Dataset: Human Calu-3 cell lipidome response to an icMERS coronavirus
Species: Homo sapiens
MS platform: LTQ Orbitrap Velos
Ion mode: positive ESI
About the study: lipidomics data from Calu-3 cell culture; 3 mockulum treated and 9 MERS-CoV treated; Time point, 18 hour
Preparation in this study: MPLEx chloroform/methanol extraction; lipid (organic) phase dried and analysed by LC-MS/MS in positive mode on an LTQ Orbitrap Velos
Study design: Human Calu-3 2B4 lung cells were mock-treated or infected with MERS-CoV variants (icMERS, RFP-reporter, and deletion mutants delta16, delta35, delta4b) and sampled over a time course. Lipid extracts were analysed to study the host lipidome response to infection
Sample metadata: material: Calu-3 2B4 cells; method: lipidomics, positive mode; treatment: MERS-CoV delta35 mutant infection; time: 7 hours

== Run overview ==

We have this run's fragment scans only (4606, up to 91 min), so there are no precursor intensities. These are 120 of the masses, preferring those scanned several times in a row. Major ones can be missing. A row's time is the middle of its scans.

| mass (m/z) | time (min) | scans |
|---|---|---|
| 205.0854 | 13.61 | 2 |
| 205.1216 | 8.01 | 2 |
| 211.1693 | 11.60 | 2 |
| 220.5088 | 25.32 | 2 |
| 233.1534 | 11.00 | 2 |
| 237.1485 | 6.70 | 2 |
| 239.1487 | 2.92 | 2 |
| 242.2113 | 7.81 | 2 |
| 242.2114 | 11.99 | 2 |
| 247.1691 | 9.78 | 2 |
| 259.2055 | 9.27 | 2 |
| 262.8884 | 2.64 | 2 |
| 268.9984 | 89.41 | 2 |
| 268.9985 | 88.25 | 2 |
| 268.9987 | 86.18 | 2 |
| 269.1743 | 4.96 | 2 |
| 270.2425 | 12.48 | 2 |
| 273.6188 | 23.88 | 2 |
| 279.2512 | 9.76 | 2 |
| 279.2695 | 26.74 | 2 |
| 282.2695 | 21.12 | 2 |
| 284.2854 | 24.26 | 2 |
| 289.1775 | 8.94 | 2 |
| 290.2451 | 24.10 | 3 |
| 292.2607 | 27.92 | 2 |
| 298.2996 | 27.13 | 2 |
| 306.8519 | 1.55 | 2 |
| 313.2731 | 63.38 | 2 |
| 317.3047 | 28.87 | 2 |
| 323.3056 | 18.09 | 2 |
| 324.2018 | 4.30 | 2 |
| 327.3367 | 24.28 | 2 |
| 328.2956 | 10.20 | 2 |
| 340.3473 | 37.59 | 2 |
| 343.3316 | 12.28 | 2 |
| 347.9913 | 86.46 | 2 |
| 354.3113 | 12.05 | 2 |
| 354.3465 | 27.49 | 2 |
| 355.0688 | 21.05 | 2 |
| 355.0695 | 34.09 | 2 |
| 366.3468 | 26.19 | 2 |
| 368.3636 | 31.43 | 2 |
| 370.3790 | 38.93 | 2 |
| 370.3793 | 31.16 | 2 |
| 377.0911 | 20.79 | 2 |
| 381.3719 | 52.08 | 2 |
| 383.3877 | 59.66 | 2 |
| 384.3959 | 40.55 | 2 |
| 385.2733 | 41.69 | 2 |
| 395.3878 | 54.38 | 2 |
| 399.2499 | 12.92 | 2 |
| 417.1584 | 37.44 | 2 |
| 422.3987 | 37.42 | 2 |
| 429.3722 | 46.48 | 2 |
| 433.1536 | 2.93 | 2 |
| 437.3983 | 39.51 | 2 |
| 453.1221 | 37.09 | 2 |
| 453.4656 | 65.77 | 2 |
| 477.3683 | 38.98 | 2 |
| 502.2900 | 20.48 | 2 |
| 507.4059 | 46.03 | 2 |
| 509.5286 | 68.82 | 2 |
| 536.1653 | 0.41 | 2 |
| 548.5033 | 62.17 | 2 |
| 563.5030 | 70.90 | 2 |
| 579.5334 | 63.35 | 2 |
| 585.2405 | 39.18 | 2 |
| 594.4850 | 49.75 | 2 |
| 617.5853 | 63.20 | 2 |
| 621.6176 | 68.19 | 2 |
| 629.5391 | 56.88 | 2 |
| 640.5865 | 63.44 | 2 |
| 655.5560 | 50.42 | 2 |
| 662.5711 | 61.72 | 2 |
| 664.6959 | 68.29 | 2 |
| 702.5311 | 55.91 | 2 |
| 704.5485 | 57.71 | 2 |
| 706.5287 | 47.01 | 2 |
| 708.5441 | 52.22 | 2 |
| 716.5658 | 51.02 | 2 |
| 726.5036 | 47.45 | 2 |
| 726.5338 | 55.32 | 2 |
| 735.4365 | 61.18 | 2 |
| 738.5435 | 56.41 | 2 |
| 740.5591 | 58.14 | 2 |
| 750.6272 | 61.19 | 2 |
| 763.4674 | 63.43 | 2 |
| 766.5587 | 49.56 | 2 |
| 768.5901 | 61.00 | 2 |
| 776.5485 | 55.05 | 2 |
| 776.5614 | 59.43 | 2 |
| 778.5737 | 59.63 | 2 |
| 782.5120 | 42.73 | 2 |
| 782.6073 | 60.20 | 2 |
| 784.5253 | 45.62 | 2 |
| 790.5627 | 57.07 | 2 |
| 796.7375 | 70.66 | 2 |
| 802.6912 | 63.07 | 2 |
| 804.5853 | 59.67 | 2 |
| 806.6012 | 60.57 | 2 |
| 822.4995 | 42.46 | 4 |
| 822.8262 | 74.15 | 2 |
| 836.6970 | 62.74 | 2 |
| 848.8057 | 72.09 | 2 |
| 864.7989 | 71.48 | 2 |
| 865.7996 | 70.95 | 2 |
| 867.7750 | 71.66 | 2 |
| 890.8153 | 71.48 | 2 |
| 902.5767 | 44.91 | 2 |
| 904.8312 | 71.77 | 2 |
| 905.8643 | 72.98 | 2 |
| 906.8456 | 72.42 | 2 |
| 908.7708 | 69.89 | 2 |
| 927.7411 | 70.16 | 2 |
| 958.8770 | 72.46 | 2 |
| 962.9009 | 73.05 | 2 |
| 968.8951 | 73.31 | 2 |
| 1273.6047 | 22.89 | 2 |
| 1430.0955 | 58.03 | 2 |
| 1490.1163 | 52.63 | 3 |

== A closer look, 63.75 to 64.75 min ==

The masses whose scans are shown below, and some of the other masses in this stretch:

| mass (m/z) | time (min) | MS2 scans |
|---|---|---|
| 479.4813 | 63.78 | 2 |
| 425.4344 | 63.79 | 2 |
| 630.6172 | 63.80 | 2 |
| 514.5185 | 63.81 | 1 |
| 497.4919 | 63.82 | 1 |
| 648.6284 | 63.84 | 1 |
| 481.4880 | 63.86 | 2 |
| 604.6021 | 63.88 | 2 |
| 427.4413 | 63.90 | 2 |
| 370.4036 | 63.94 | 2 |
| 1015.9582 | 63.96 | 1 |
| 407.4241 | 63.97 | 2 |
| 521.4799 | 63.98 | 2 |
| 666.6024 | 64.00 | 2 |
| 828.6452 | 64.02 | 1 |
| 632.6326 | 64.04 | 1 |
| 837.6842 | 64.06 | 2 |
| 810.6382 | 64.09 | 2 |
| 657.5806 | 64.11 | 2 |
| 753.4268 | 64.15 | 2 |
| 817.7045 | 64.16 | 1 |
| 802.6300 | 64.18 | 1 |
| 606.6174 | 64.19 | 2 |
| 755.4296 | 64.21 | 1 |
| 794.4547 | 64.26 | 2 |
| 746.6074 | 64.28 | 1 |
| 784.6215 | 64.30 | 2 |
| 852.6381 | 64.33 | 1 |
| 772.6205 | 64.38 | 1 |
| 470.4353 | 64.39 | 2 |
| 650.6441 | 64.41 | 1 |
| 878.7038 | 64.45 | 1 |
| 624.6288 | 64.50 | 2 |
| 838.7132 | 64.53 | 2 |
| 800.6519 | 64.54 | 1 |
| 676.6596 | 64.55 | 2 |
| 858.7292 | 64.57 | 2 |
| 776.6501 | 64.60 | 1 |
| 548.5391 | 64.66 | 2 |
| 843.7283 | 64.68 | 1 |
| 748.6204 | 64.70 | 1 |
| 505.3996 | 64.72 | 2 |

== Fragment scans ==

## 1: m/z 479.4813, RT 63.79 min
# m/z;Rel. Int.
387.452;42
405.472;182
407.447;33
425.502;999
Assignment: Ion formula probably C32H63O2+. A better scan would help confirm this. Much of the strong signal is not assigned to this ion.

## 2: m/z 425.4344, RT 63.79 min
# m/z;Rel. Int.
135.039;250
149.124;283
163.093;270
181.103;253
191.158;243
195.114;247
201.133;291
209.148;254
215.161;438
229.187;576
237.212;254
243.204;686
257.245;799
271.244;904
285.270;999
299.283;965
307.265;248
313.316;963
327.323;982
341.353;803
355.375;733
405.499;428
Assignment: Ion formula probably C28H57O2+. Much of the strong signal is not assigned to this ion.

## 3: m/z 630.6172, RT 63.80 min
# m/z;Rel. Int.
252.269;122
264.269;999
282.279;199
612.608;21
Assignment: A weak lead: Cer 42:2;O2, C42H81NO3, [M+H-H2O]+. Confidence 0.67.
Annotated peaks:
- 252.269 C17H34N+
- 264.269 C18H34N+
- 282.279 C18H36NO+

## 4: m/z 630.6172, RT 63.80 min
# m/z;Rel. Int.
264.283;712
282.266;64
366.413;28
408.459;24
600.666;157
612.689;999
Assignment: The ion is C42H80NO2+. A better scan would help confirm this. Much of the strong signal is not assigned to this ion.

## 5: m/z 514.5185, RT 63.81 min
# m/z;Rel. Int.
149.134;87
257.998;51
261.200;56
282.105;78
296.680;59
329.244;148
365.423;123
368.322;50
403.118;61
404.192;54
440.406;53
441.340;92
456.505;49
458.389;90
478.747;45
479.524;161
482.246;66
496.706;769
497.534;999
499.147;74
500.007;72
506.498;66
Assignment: Ion formula probably C32H68NO3+. A better scan would help confirm this. Much of the strong signal is not assigned to this ion.

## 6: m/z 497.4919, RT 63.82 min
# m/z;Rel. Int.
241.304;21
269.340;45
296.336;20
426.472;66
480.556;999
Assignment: Ion formula probably C32H65O3+. A better scan would help confirm this. Much of the strong signal is not assigned to this ion.

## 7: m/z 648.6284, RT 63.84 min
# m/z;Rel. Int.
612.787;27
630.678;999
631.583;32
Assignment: The ion is C42H82NO3+. A better scan would help confirm this. Much of the strong signal is not assigned to this ion.

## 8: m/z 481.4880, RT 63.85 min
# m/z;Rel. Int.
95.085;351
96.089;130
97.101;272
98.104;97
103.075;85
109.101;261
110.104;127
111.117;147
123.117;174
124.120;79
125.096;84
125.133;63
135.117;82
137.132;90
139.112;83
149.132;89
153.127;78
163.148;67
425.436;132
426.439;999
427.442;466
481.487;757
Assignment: Fragments with one fitting formula: 163.148 C12H19+, 153.127 C10H17O+, 149.132 C11H17+, 139.112 C9H15O+, 137.132 C10H17+, 135.117 C10H15+, 125.133 C9H17+, 125.096 C8H13O+, 123.117 C9H15+, 111.117 C8H15+, 109.101 C8H13+, 103.075 C5H11O2+, 97.101 C7H13+, 95.085 C7H11+.

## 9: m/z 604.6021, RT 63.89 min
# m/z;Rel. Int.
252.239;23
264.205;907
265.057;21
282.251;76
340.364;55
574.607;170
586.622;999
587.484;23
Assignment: The ion is C40H78NO2+. A better scan would help confirm this. Much of the strong signal is not assigned to this ion.

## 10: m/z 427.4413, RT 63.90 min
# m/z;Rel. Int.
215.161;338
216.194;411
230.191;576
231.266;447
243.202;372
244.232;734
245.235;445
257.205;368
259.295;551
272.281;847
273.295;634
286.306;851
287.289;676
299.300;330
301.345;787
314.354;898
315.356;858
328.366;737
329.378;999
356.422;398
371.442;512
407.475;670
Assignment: Unknown.

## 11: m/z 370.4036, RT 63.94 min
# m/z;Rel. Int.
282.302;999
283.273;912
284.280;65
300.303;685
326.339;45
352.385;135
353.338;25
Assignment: The ion is C24H52NO+. A better scan would help confirm this. Much of the strong signal is not assigned to this ion.

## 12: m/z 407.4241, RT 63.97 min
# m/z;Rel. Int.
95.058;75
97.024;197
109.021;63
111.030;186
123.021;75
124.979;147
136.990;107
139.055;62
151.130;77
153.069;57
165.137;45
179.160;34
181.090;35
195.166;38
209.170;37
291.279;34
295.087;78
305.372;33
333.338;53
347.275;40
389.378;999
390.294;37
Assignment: The ion is C28H55O+. A better scan would help confirm this. Much of the strong signal is not assigned to this ion.

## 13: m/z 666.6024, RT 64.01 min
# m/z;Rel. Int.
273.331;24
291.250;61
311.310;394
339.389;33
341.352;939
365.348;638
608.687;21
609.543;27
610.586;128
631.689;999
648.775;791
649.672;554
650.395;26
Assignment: The ion is C41H80NO5+. A better scan would help confirm this. Much of the strong signal is not assigned to this ion.

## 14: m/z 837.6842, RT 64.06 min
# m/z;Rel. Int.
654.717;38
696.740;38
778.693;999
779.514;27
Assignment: The ion is C47H95N2NaO6P+. A better scan would help confirm this.

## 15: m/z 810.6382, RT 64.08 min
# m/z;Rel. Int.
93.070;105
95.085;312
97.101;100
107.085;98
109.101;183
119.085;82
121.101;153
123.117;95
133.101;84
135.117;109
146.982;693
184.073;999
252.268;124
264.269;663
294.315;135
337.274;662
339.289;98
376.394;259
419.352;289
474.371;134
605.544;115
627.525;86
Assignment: Ion formula probably C47H89NO7P+. Confidence 0.59.
Annotated peaks:
- 93.070 C7H9+
- 95.085 C7H11+
- 97.101 C7H13+
- 107.085 C8H11+
- 109.101 C8H13+
- 119.085 C9H11+
- 121.101 C9H13+
- 123.117 C9H15+
- 133.101 C10H13+
- 135.117 C10H15+
- 184.073 C5H15NO4P+
- 252.268 C17H34N+
- 264.269 C18H34N+
- 294.315 C20H40N+
- 337.274 C21H37O3+
- 339.289 C21H39O3+
- 376.394 C26H50N+
- 419.352 C27H47O3+
- 474.371 C26H53NO4P+

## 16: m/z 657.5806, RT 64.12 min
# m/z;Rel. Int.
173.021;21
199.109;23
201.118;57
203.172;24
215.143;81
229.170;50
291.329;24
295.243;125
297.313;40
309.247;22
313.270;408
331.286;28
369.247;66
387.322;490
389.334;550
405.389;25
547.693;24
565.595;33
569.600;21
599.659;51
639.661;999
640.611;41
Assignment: The ion is C43H77O4+. A better scan would help confirm this. Much of the strong signal is not assigned to this ion.

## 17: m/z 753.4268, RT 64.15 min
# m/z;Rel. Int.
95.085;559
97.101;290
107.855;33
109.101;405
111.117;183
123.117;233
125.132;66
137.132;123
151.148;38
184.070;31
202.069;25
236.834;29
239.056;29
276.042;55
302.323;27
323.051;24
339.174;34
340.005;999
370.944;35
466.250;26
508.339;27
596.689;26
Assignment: Fragments with one fitting formula: 137.132 C10H17+, 125.132 C9H17+, 123.117 C9H15+, 111.117 C8H15+, 109.101 C8H13+, 97.101 C7H13+, 95.085 C7H11+.

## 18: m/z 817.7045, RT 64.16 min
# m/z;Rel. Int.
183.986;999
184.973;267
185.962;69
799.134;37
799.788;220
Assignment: Ion formula probably C47H96N2O6P+. The selected precursor is its M+2 isotope peak.

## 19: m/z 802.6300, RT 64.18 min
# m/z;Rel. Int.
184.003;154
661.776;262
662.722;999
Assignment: The ion is C45H89NO8P+. A better scan would help confirm this. Much of the strong signal is not assigned to this ion.

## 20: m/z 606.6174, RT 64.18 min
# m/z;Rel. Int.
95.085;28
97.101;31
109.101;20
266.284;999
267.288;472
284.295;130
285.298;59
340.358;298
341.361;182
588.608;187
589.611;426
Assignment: Ion C40H80NO2+, likely [M+H]+ of C40H79NO2; structure open. Confidence 0.89.
Annotated peaks:
- 266.284 C18H36N+
- 284.295 C18H38NO+
- 340.358 C22H46NO+
- 588.608 C40H78NO+ (H2O lost)

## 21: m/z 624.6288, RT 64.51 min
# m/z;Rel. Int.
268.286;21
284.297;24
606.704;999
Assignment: Ion formula probably C40H82NO3+. Much of the strong signal is not assigned to this ion.

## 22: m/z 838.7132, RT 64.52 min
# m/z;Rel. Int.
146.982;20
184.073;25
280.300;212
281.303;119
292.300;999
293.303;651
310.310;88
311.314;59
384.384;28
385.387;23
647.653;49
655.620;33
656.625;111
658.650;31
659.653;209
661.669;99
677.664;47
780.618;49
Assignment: A weak lead: HexCer 44:2;O2, C50H95NO8, [M+H]+. Confidence 0.58.
Annotated peaks:
- 280.300 C19H38N+
- 292.300 C20H38N+
- 310.310 C20H40NO+
- 656.625 C48H80+•

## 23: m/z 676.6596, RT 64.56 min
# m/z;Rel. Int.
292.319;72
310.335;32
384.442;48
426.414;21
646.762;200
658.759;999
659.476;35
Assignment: Reads as inorganic or metal-containing ion. A better scan would help confirm this. Confidence 0.78.

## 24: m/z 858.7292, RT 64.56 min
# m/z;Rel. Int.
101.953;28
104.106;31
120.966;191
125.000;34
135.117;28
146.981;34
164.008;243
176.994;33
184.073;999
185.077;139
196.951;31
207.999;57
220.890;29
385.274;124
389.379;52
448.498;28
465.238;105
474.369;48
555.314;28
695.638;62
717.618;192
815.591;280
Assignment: A weak lead: PC O-42:1, C50H100NO7P, [M+H]+. Confidence 0.60.
Annotated peaks:
- 184.073 C5H15NO4P+
- 385.274 C25H37O3+
- 474.369 C26H53NO4P+
- 717.618 C42H86O6P+ (C8H15NO lost)

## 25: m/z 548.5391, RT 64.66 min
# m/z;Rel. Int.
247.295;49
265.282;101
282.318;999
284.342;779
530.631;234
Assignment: The ion is C36H70NO2+. A better scan would help confirm this. Much of the strong signal is not assigned to this ion.

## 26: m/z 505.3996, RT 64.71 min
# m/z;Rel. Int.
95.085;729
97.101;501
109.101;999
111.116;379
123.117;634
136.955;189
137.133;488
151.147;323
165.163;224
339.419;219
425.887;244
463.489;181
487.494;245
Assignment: Ion formula probably C30H53N2O4+. A better scan would help confirm this. Confidence 0.79.
Annotated peaks:
- 95.085 C7H11+
- 97.101 C7H13+
- 109.101 C8H13+
- 111.116 C8H15+
- 123.117 C9H15+
- 137.133 C10H17+
- 151.147 C11H19+
- 165.163 C12H21+

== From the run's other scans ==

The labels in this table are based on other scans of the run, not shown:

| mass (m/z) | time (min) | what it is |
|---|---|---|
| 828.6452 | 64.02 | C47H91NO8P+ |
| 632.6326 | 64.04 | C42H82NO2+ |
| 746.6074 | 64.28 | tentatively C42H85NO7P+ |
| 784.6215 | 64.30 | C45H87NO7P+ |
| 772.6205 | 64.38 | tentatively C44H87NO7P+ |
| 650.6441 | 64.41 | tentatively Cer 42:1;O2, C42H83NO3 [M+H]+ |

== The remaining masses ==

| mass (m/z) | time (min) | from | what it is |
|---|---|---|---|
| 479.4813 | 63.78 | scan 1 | tentatively C32H63O2+ (the spectrum may be mixed) |
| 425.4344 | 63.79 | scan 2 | tentatively C28H57O2+ (the spectrum may be mixed) |
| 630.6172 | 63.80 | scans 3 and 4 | tentatively Cer 42:2;O2, C42H81NO3 [M+H-H2O]+ |
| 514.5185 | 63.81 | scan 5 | tentatively C32H68NO3+ (the spectrum may be mixed) |
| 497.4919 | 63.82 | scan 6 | tentatively C32H65O3+ (the spectrum may be mixed) |
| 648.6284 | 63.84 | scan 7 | probably C42H82NO3+ (the spectrum may be mixed) |
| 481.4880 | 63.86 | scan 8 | unknown |
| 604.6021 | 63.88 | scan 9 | probably C40H78NO2+ (the spectrum may be mixed) |
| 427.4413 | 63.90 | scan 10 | unknown |
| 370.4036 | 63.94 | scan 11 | probably C24H52NO+ (the spectrum may be mixed) |
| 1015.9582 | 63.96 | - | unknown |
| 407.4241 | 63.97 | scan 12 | probably C28H55O+ (the spectrum may be mixed) |
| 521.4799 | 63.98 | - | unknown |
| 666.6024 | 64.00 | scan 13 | probably C41H80NO5+ (the spectrum may be mixed) |
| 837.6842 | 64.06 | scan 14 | probably C47H95N2NaO6P+ |
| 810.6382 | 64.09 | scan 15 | tentatively C47H89NO7P+ |
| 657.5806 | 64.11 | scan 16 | probably C43H77O4+ (the spectrum may be mixed) |
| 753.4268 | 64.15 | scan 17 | unknown |
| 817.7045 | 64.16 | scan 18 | perhaps an isotope peak of C47H96N2O6P+ |
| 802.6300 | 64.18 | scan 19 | probably C45H89NO8P+ (the spectrum may be mixed) |
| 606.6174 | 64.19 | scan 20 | probably C40H79NO2 [M+H]+ |
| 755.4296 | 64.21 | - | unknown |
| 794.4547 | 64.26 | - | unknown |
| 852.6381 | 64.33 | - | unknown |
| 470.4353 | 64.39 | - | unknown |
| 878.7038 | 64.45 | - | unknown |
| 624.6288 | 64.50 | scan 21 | tentatively C40H82NO3+ (the spectrum may be mixed) |
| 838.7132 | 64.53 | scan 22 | tentatively HexCer 44:2;O2, C50H95NO8 [M+H]+ |
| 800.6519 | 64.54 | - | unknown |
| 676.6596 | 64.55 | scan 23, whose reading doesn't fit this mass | unknown |
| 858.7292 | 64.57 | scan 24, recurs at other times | tentatively PC O-42:1, C50H100NO7P [M+H]+ (perhaps background, or a peak's tail) |
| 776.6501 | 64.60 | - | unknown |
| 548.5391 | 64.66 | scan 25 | probably C36H70NO2+ (the spectrum may be mixed) |
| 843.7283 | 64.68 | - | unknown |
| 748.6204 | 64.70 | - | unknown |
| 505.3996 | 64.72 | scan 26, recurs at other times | tentatively C30H53N2O4+ (perhaps background, or a peak's tail) |